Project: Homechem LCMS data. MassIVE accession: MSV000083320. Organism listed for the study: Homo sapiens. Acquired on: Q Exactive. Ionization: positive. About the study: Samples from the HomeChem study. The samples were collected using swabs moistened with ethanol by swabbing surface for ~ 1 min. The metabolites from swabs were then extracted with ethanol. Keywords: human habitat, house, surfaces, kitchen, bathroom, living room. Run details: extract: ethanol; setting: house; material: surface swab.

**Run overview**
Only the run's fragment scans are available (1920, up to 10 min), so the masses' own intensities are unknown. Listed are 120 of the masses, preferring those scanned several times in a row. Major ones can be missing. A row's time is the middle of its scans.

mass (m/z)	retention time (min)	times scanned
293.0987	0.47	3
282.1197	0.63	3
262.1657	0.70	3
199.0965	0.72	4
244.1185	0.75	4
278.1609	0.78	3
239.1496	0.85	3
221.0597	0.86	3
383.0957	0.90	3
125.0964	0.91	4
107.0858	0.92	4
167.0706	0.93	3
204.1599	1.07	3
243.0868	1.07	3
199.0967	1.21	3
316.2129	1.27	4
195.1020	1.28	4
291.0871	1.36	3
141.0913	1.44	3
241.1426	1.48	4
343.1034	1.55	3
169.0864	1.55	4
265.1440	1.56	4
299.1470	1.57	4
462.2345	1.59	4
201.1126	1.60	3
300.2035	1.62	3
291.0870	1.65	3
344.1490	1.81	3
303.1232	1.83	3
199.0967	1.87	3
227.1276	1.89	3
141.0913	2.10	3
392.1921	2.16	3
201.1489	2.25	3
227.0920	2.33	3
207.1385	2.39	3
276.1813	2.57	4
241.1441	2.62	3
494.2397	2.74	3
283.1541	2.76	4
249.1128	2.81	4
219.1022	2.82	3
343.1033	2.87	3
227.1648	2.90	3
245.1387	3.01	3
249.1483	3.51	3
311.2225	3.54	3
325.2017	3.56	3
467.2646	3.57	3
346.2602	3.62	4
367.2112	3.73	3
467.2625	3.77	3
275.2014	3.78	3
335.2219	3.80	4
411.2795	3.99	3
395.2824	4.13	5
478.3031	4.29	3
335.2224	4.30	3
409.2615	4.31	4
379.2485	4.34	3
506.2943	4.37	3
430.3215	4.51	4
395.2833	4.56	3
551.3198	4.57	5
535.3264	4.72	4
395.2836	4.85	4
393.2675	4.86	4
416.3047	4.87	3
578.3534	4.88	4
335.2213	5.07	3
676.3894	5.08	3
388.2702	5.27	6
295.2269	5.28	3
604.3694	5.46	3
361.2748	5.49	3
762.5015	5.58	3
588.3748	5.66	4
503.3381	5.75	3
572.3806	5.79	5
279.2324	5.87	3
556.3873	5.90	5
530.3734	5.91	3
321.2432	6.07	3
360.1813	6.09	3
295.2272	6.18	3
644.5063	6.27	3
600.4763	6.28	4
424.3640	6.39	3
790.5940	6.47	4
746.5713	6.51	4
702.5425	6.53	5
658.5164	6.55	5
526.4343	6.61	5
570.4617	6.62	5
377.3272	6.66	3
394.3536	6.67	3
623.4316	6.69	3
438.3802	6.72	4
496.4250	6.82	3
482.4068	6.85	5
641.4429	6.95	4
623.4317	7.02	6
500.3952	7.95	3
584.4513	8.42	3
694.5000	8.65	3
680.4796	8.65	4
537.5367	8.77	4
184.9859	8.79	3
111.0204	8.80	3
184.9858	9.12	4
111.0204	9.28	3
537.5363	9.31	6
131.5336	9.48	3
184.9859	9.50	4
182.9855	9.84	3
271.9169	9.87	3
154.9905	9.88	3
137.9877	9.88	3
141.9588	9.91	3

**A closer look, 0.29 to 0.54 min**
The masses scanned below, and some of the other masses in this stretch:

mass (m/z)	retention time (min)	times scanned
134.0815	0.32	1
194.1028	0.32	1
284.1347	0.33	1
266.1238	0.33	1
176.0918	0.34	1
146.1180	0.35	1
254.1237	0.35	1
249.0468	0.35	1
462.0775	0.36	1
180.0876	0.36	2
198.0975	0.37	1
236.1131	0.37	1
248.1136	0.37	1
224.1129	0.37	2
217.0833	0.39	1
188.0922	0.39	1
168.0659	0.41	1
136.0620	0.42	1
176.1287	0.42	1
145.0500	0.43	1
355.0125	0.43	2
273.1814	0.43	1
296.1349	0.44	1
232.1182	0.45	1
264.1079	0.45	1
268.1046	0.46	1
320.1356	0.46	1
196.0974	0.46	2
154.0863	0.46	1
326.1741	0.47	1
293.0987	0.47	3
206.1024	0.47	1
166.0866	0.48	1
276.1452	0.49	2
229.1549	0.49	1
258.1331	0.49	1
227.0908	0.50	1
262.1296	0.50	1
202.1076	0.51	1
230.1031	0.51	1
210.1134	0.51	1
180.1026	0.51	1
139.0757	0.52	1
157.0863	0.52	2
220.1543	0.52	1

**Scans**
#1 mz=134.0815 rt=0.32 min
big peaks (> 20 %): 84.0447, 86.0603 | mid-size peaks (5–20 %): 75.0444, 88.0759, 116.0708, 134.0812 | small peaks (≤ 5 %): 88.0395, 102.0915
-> Likely formula C5H11NO3 ([M+H]+, ion C5H12NO3+). (p = 0.93).
Fragment ions:
- 75.0444 C3H7O2+ (loss of C2H5NO)
- 84.0447 C4H6NO+
- 86.0603 C4H8NO+ (loss of CH4O2)
- 88.0759 C4H10NO+ (loss of CH2O2)
- 116.0708 C5H10NO2+ (loss of H2O)
- 134.0812 C5H12NO3+ precursor

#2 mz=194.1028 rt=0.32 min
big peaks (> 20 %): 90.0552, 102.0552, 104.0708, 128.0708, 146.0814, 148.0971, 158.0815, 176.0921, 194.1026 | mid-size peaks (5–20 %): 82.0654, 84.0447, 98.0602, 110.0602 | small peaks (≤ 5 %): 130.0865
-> Level 3: related to the [M+H]+ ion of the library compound, O=C(O)C(CO)NCC(O)C(O)CO, with -O (-15.9949 Da). Likely C7H15NO5, observed as [M+H]+. Reads as one oxygen fewer (a deoxy form). The formula is firmer than the structure.
Fragment ions:
- 90.0552 C3H8NO2+
- 102.0552 C4H8NO2+ (loss of C3H8O3)
- 104.0708 C4H10NO2+ (loss of C3H6O3)
- 110.0602 C6H8NO+
- 128.0708 C6H10NO2+
- 130.0865 C6H12NO2+ (loss of CH2O2 + H2O)
- 146.0814 C6H12NO3+ (loss of CH4O2)
- 148.0971 C6H14NO3+ (loss of CH2O2)
- 158.0815 C7H12NO3+ (loss of 2 H2O)
- 176.0921 C7H14NO4+ (loss of H2O)
- 194.1026 C7H16NO5+ precursor

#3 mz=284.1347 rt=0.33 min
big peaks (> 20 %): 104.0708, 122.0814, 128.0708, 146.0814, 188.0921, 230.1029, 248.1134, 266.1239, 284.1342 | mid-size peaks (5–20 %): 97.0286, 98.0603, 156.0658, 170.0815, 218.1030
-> [M+H]+ of C10H21NO8; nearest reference O=CC(NCC(O)C(O)CO)C(O)C(O)C(O)CO, or a close isomer.
Fragment ions:
- 97.0286 C5H5O2+
- 98.0603 C5H8NO+
- 104.0708 C4H10NO2+
- 122.0814 C4H12NO3+
- 128.0708 C6H10NO2+
- 146.0814 C6H12NO3+
- 156.0658 C7H10NO3+
- 170.0815 C8H12NO3+
- 188.0921 C8H14NO4+
- 218.1030 C9H16NO5+
- 230.1029 C10H16NO5+ (loss of 3 H2O)
- 248.1134 C10H18NO6+ (loss of 2 H2O)
- 266.1239 C10H20NO7+ (loss of H2O)
- 284.1342 C10H22NO8+ precursor

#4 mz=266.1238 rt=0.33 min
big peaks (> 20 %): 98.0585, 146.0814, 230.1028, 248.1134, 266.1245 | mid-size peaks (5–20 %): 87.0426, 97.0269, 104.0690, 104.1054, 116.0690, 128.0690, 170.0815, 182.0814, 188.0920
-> Comes out with scan 3, and together they fit one molecule, C10H21NO8, as [M+H]+ there and [M+H-H2O]+ here. The ion is then C10H20NO7+.
Ranked candidates for C10H19NO7 [M+H]+:
- 1-[(3-carboxypropyl)amino]-1-deoxy-fructofuranose, O=C(O)CCCNCC1(O)OC(CO)C(O)C1O, p=0.30
- O=C(O)CCCNCC1(O)OCC(O)C(O)C1O, p=0.09
- O=C(O)CCCNC1C(O)OC(CO)C(O)C1O, p=0.06
- O=C(O)CCCNCC(=O)C(O)C(O)C(O)CO, p=0.04
- O=C(O)CCCNCC1OC(O)(CO)C(O)C1O, p=0.03
- other, p=0.48
Fragment ions:
- 146.0814 C6H12NO3+
- 170.0815 C8H12NO3+
- 182.0814 C9H12NO3+
- 188.0920 C8H14NO4+ (loss of C2H6O3)
- 230.1028 C10H16NO5+ (loss of 2 H2O)
- 248.1134 C10H18NO6+ (loss of H2O)
- 266.1245 C10H20NO7+ precursor

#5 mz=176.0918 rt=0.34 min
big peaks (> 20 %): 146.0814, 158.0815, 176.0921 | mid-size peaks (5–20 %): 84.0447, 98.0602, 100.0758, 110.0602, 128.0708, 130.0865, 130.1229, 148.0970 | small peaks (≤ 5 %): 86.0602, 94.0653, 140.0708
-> Elutes with scan 2, and together they fit one molecule, C7H15NO5, as [M+H]+ there and [M+H-H2O]+ here. That would make the ion C7H14NO4+.
Fragment ions:
- 84.0447 C4H6NO+ (loss of C3H8O3)
- 86.0602 C4H8NO+ (loss of C3H6O3)
- 94.0653 C6H8N+
- 98.0602 C5H8NO+ (loss of C2H6O3)
- 100.0758 C5H10NO+ (loss of C2H4O3)
- 110.0602 C6H8NO+
- 128.0708 C6H10NO2+ (loss of CH4O2)
- 130.0865 C6H12NO2+ (loss of CH2O2)
- 140.0708 C7H10NO2+ (loss of 2 H2O)
- 146.0814 C6H12NO3+ (loss of CH2O)
- 148.0970 C6H14NO3+ (loss of CO)
- 158.0815 C7H12NO3+ (loss of H2O)
- 176.0921 C7H14NO4+ precursor

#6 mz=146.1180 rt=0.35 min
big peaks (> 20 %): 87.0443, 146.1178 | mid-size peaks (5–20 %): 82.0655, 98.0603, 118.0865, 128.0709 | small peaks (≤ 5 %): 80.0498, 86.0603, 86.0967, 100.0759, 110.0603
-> Composition C7H16NO2+; not identified further. (p = 1.00). Likely class: Carboxylic acids and derivatives.
Fragment ions:
- 80.0498 C5H6N+
- 82.0655 C5H8N+
- 86.0603 C4H8NO+ (loss of C3H8O)
- 87.0443 C4H7O2+ (loss of C3H9N)
- 98.0603 C5H8NO+
- 100.0759 C5H10NO+ (loss of C2H6O)
- 118.0865 C5H12NO2+ (loss of C2H4)
- 146.1178 C7H16NO2+ precursor

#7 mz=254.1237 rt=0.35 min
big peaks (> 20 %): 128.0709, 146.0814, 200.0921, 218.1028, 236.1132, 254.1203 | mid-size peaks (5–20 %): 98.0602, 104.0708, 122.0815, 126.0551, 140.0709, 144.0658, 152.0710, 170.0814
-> [M+H]+ of C9H19NO7; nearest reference O=CC(NCC(O)CO)C(O)C(O)C(O)CO, or a close isomer. The spectrum does not separate it from CC(NC(C=O)C(O)C(O)C(O)CO)C(O)O.
Fragment ions:
- 98.0602 C5H8NO+
- 104.0708 C4H10NO2+
- 126.0551 C6H8NO2+
- 128.0709 C6H10NO2+
- 140.0709 C7H10NO2+
- 146.0814 C6H12NO3+
- 152.0710 C8H10NO2+
- 170.0814 C8H12NO3+
- 200.0921 C9H14NO4+ (loss of 3 H2O)
- 218.1028 C9H16NO5+ (loss of 2 H2O)
- 236.1132 C9H18NO6+ (loss of H2O)

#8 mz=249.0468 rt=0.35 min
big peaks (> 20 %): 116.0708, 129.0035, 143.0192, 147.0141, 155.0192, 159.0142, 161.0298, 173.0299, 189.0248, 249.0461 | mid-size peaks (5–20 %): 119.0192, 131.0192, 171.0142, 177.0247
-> Precursor loses C2H4O2 to 189.0248. Formula: undetermined. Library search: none.

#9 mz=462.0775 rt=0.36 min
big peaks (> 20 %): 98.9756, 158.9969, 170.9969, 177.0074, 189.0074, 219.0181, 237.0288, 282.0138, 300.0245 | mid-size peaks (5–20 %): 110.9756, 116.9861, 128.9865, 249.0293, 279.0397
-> Precursor loses C6H10O5 to 300.0245, C6H12O6 to 282.0138. Formula: undetermined. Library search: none.

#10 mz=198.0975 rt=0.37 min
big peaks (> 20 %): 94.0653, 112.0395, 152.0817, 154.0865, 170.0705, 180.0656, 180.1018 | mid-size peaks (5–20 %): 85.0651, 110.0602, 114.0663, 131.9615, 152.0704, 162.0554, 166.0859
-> Best ion formula, uncertain: C6H16NO6+. A better scan would help confirm this.

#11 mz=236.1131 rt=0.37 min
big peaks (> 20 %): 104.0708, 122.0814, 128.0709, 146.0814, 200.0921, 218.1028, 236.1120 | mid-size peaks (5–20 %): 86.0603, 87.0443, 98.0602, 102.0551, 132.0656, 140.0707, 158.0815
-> Appears at about the same time as scan 7, and together they fit one molecule, C9H19NO7, as [M+H]+ there and [M+H-H2O]+ here. That would make the ion C9H18NO6+.
Fragment ions:
- 86.0603 C4H8NO+
- 87.0443 C4H7O2+
- 98.0602 C5H8NO+
- 102.0551 C4H8NO2+
- 104.0708 C4H10NO2+
- 122.0814 C4H12NO3+
- 128.0709 C6H10NO2+
- 132.0656 C5H10NO3+
- 140.0707 C7H10NO2+
- 146.0814 C6H12NO3+ (loss of C3H6O3)
- 158.0815 C7H12NO3+ (loss of C2H6O3)
- 200.0921 C9H14NO4+ (loss of 2 H2O)
- 218.1028 C9H16NO5+ (loss of H2O)
- 236.1120 C9H18NO6+ precursor

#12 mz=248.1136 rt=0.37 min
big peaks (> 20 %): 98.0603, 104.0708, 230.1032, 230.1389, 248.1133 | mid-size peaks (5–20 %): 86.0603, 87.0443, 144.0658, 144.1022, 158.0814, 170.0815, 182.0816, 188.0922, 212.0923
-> Appears at about the same time as scan 3, and together they fit one molecule, C10H21NO8, as [M+H]+ there and [M+H-2H2O]+ here. That would make the ion C10H18NO6+.
Fragment ions:
- 86.0603 C4H8NO+
- 87.0443 C4H7O2+
- 98.0603 C5H8NO+
- 104.0708 C4H10NO2+
- 144.0658 C6H10NO3+
- 144.1022 C7H14NO2+
- 158.0814 C7H12NO3+ (loss of C3H6O3)
- 170.0815 C8H12NO3+ (loss of C2H6O3)
- 182.0816 C9H12NO3+
- 188.0922 C8H14NO4+ (loss of C2H4O2)
- 212.0923 C10H14NO4+ (loss of 2 H2O)
- 230.1032 C10H16NO5+ (loss of H2O)
- 248.1133 C10H18NO6+ precursor

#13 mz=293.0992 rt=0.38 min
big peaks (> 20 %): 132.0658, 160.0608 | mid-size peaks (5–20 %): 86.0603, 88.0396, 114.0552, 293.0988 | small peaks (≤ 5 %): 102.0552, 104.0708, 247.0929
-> [M+H]+ of EDTA (C10H16N2O8); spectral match. O=C(O)CN(CCN(CC(=O)O)CC(=O)O)CC(=O)O. (Organic acids and derivatives / Carboxylic acids and derivatives).
Fragment ions:
- 86.0603 C4H8NO+
- 88.0396 C3H6NO2+
- 102.0552 C4H8NO2+
- 104.0708 C4H10NO2+
- 114.0552 C5H8NO2+
- 132.0658 C5H10NO3+
- 160.0608 C6H10NO4+ (piece *CCN(CC(=O)O)CC(=O)O)
- 247.0929 C9H15N2O6+ (loss of CH2O2)
- 293.0988 C10H17N2O8+ precursor

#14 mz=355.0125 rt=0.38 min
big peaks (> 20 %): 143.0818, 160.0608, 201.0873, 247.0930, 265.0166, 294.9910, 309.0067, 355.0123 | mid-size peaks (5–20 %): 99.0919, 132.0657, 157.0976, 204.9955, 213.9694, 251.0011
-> Precursor loses CH2O2 to 309.0067, C2H4O2 to 294.9910. By mass alone: 143.0818 C6H11N2O2+, 132.0657 C5H10NO3+, 99.0919 C5H11N2+. Formula candidates: C9H17ClKN2O6S+, score 0.08. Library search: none.

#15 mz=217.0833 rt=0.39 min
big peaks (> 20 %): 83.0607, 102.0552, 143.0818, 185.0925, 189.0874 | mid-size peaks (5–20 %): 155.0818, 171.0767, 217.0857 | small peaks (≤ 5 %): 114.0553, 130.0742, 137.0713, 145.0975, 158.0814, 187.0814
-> Precursor loses CO to 189.0874, CH2O2 to 171.0767, C2H2O3 to 143.0818. By mass alone: 171.0767 C7H11N2O3+, 155.0818 C7H11N2O2+, 143.0818 C6H11N2O2+, 102.0552 C4H8NO2+, 83.0607 C4H7N2+. Formula: undetermined. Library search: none.

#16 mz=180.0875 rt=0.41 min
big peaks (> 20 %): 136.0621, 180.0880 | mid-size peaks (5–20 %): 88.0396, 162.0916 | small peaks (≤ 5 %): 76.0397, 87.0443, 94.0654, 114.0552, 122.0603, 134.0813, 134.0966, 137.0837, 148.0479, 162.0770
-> Best ion formula, uncertain: C7H10N5O+. (p = 0.61).
Ranked candidates for C7H9N5O [M+H]+:
- 2-(6-aminopurin-9-yl)ethanol, Nc1ncnc2c1ncn2CCO, p=0.29
- 2-(6-imino-7H-purin-1-yl)ethanol, N=c1c2[nH]cnc2ncn1CCO, p=0.11
- other, p=0.60
Fragment ions:
- 136.0621 C5H6N5+ (loss of C2H4O)
- 162.0770 C7H8N5+ (loss of H2O)
- 180.0880 C7H10N5O+ precursor

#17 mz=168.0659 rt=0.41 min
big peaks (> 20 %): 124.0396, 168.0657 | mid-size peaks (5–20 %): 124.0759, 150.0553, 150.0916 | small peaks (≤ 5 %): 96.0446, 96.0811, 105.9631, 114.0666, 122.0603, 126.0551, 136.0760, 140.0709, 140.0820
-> Composition C8H10NO3+; not identified further. Possibly formed in the source. (p = 1.00).
Fragment ions:
- 96.0811 C6H10N+ (loss of C2O3)
- 122.0603 C7H8NO+ (loss of CH2O2)
- 124.0396 C6H6NO2+ (loss of C2H4O)
- 124.0759 C7H10NO+ (loss of CO2)
- 150.0553 C8H8NO2+ (loss of H2O)
- 168.0657 C8H10NO3+ precursor

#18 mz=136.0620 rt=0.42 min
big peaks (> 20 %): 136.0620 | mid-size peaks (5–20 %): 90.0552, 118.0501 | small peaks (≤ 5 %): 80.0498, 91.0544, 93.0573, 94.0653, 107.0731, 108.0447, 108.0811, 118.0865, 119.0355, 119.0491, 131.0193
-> Composition C5H6N5+; not identified further.

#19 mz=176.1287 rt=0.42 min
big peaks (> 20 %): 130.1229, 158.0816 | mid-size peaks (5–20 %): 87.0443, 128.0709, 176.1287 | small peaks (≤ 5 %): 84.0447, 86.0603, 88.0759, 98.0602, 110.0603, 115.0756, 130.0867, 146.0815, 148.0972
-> Likely formula C8H17NO3 ([M+H]+, ion C8H18NO3+). (p = 0.98). Likely class: Carboxylic acids and derivatives.
Ranked candidates for C8H17NO3 [M+H]+:
- 2-(2-hydroxyethylamino)-4-methylpentanoic acid, CC(C)CC(NCCO)C(=O)O, p=0.10
- 2-(1-hydroxypropan-2-ylamino)-3-methylbutanoic acid, CC(CO)NC(C(=O)O)C(C)C, p=0.10
- other, p=0.80
Fragment ions:
- 87.0443 C4H7O2+ (loss of C4H11NO)
- 115.0756 C6H11O2+ (loss of C2H7NO)
- 128.0709 C6H10NO2+
- 130.1229 C7H16NO+ (loss of CH2O2)
- 146.0815 C6H12NO3+ (loss of C2H6)
- 176.1287 C8H18NO3+ precursor

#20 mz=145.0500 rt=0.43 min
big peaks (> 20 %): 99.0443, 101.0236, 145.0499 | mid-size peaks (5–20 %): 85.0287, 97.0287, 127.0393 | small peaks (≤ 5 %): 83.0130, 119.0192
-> Composition C6H9O4+; not identified further. (p = 1.00).
Fragment ions:
- 85.0287 C4H5O2+ (loss of C2H4O2)
- 97.0287 C5H5O2+ (loss of CH4O2)
- 99.0443 C5H7O2+ (loss of CH2O2)
- 101.0236 C4H5O3+ (loss of C2H4O)
- 127.0393 C6H7O3+ (loss of H2O)
- 145.0499 C6H9O4+ precursor

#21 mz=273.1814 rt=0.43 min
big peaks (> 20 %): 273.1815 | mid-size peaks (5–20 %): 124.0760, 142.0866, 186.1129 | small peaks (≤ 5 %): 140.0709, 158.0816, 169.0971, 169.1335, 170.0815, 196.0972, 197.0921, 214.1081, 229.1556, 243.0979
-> Composition C13H25N2O4+; not identified further. (p = 0.99).
Fragment ions:
- 124.0760 C7H10NO+
- 140.0709 C7H10NO2+
- 142.0866 C7H12NO2+
- 158.0816 C7H12NO3+
- 169.0971 C8H13N2O2+
- 169.1335 C9H17N2O+
- 170.0815 C8H12NO3+
- 186.1129 C9H16NO3+ (loss of C4H9NO)
- 196.0972 C10H14NO3+
- 214.1081 C10H16NO4+ (loss of C3H9N)
- 229.1556 C11H21N2O3+ (loss of C2H4O)
- 273.1815 C13H25N2O4+ precursor

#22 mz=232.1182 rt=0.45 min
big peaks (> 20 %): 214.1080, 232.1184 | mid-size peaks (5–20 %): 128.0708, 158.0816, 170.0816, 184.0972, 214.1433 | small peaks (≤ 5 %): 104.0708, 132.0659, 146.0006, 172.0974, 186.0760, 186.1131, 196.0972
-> Composition C10H18NO5+; not identified further. (p = 1.00).
Fragment ions:
- 104.0708 C4H10NO2+
- 128.0708 C6H10NO2+
- 132.0659 C5H10NO3+
- 158.0816 C7H12NO3+ (loss of C3H6O2)
- 170.0816 C8H12NO3+ (loss of C2H6O2)
- 172.0974 C8H14NO3+ (loss of C2H4O2)
- 184.0972 C9H14NO3+ (loss of CH4O2)
- 186.0760 C8H12NO4+ (loss of C2H6O)
- 186.1131 C9H16NO3+ (loss of CH2O2)
- 196.0972 C10H14NO3+ (loss of 2 H2O)
- 214.1080 C10H16NO4+ (loss of H2O)
- 232.1184 C10H18NO5+ precursor

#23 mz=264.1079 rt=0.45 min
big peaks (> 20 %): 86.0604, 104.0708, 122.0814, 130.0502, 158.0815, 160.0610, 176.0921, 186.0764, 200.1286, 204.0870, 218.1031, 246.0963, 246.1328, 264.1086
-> Composition C10H18NO7+; not identified further. (p = 1.00). Likely class: Carboxylic acids and derivatives.
Fragment ions:
- 86.0604 C4H8NO+
- 104.0708 C4H10NO2+
- 122.0814 C4H12NO3+
- 130.0502 C5H8NO3+
- 158.0815 C7H12NO3+
- 160.0610 C6H10NO4+
- 176.0921 C7H14NO4+ (loss of C3H4O3)
- 186.0764 C8H12NO4+ (loss of C2H6O3)
- 204.0870 C8H14NO5+ (loss of C2H4O2)
- 218.1031 C9H16NO5+ (loss of CH2O2)
- 264.1086 C10H18NO7+ precursor

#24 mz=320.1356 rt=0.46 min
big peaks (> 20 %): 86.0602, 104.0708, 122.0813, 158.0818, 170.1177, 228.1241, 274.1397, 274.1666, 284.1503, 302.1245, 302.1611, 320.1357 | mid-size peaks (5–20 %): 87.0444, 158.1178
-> Best ion formula, uncertain: C13H22NO8+. A better scan would help confirm this. (p = 0.68).
Fragment ions:
- 87.0444 C4H7O2+
- 158.0818 C7H12NO3+
- 158.1178 C8H16NO2+
- 170.1177 C9H16NO2+
- 228.1241 C11H18NO4+ (loss of C2H4O4)
- 302.1245 C13H20NO7+ (loss of H2O)
- 320.1357 C13H22NO8+ precursor

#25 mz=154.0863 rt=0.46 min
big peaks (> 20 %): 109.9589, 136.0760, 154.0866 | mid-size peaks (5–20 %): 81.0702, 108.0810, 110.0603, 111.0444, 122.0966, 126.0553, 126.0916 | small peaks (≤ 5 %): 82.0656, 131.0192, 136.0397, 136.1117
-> Composition C8H12NO2+; not identified further. (p = 1.00).
Fragment ions:
- 81.0702 C6H9+ (loss of C2H3NO2)
- 82.0656 C5H8N+ (loss of C3H4O2)
- 108.0810 C7H10N+ (loss of CH2O2)
- 110.0603 C6H8NO+ (loss of C2H4O)
- 111.0444 C6H7O2+ (loss of C2H5N)
- 126.0553 C6H8NO2+ (loss of C2H4)
- 126.0916 C7H12NO+ (loss of CO)
- 136.0760 C8H10NO+ (loss of H2O)
- 154.0866 C8H12NO2+ precursor

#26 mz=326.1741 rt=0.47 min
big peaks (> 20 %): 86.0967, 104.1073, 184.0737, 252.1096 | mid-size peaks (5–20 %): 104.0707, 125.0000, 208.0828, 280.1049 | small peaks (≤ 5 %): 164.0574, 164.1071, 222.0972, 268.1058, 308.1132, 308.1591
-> Likely formula C13H28NO6P ([M+H]+, ion C13H29NO6P+). (p = 0.73).
Fragment ions:
- 86.0967 C5H12N+
- 104.0707 C4H10NO2+
- 104.1073 C5H14NO+
- 125.0000 C2H6O4P+
- 184.0737 C5H15NO4P+

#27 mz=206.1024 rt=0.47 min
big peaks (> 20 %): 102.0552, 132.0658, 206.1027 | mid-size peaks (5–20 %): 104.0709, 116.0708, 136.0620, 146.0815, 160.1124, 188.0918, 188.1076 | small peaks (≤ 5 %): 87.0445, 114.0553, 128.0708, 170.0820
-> Composition C8H16NO5+; not identified further. (p = 1.00). Likely class: Carboxylic acids and derivatives.
Fragment ions:
- 102.0552 C4H8NO2+
- 104.0709 C4H10NO2+
- 116.0708 C5H10NO2+ (loss of C3H6O3)
- 128.0708 C6H10NO2+ (loss of C2H6O3)
- 132.0658 C5H10NO3+ (loss of C3H6O2)
- 146.0815 C6H12NO3+ (loss of C2H4O2)
- 188.0918 C8H14NO4+ (loss of H2O)
- 206.1027 C8H16NO5+ precursor

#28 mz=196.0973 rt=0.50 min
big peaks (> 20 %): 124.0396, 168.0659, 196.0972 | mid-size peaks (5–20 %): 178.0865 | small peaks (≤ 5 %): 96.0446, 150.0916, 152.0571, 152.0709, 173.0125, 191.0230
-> Composition C10H14NO3+; not identified further. (p = 1.00).
Fragment ions:
- 124.0396 C6H6NO2+ (loss of C4H8O)
- 150.0916 C9H12NO+ (loss of CH2O2)
- 168.0659 C8H10NO3+ (loss of C2H4)
- 178.0865 C10H12NO2+ (loss of H2O)
- 196.0972 C10H14NO3+ precursor

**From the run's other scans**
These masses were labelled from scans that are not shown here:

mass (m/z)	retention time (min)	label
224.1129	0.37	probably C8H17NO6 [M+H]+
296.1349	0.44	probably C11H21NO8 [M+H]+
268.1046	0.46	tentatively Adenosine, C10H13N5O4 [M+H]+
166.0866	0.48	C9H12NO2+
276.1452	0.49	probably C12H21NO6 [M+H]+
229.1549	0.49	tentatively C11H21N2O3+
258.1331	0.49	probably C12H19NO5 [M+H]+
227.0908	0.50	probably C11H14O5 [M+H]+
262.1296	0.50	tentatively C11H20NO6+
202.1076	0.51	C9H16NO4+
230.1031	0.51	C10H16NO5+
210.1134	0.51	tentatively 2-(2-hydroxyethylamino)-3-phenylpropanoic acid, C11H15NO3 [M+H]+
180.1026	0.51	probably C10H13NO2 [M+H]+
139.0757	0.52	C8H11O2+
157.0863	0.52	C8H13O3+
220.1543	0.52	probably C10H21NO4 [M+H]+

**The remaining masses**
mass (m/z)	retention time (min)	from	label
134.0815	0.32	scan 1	probably C5H11NO3 [M+H]+
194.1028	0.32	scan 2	probably C7H15NO5 [M+H]+
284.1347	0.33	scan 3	tentatively O=CC(NCC(O)C(O)CO)C(O)C(O)C(O)CO or an isomer, C10H21NO8 [M+H]+
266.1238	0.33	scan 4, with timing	probably [M+H-H2O]+ of the molecule that gives 284.1347 (tentatively O=CC(NCC(O)C(O)CO)C(O)C(O)C(O)CO or an isomer)
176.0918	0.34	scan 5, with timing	probably [M+H-H2O]+ of the molecule that gives 194.1028 (C7H15NO5)
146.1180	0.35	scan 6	C7H16NO2+
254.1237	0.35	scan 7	tentatively O=CC(NCC(O)CO)C(O)C(O)C(O)CO or an isomer, C9H19NO7 [M+H]+
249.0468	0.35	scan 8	unknown
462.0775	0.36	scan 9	unknown
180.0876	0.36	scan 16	tentatively C7H10N5O+
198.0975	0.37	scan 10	tentatively C6H16NO6+
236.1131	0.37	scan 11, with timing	probably [M+H-H2O]+ of the molecule that gives 254.1237 (tentatively O=CC(NCC(O)CO)C(O)C(O)C(O)CO or an isomer)
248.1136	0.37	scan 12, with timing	probably [M+H-2H2O]+ of the molecule that gives 284.1347 (tentatively O=CC(NCC(O)C(O)CO)C(O)C(O)C(O)CO or an isomer)
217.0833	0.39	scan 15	unknown
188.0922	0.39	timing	probably [M+H-2H2O]+ of the molecule that gives 224.1129 (C8H17NO6)
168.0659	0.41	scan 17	C8H10NO3+
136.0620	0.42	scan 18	probably C5H6N5+
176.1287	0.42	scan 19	probably C8H17NO3 [M+H]+
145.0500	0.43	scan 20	C6H9O4+
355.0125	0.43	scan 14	unknown
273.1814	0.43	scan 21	C13H25N2O4+
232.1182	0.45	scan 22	C10H18NO5+
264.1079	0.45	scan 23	C10H18NO7+
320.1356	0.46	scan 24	tentatively C13H22NO8+
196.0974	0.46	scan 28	C10H14NO3+
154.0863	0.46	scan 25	C8H12NO2+
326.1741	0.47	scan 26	probably C13H28NO6P [M+H]+
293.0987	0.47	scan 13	putatively EDTA, C10H16N2O8 [M+H]+, usually a lab contaminant
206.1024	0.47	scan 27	C8H16NO5+

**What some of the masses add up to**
- At 0.32 min, 2 masses probably come from one molecule, C7H15NO5: 194.1028 [M+H]+ and 176.0918 [M+H-H2O]+.
- At 0.33 min, 3 masses probably come from one molecule, tentatively O=CC(NCC(O)C(O)CO)C(O)C(O)C(O)CO or an isomer (C10H21NO8): 284.1347 [M+H]+, 266.1238 [M+H-H2O]+ and 248.1136 [M+H-2H2O]+.
- At 0.35 min, 2 masses probably come from one molecule, tentatively O=CC(NCC(O)CO)C(O)C(O)C(O)CO or an isomer (C9H19NO7): 254.1237 [M+H]+ and 236.1131 [M+H-H2O]+.
- At 0.37 min, 2 masses probably come from one molecule, C8H17NO6: 224.1129 [M+H]+ and 188.0922 [M+H-2H2O]+.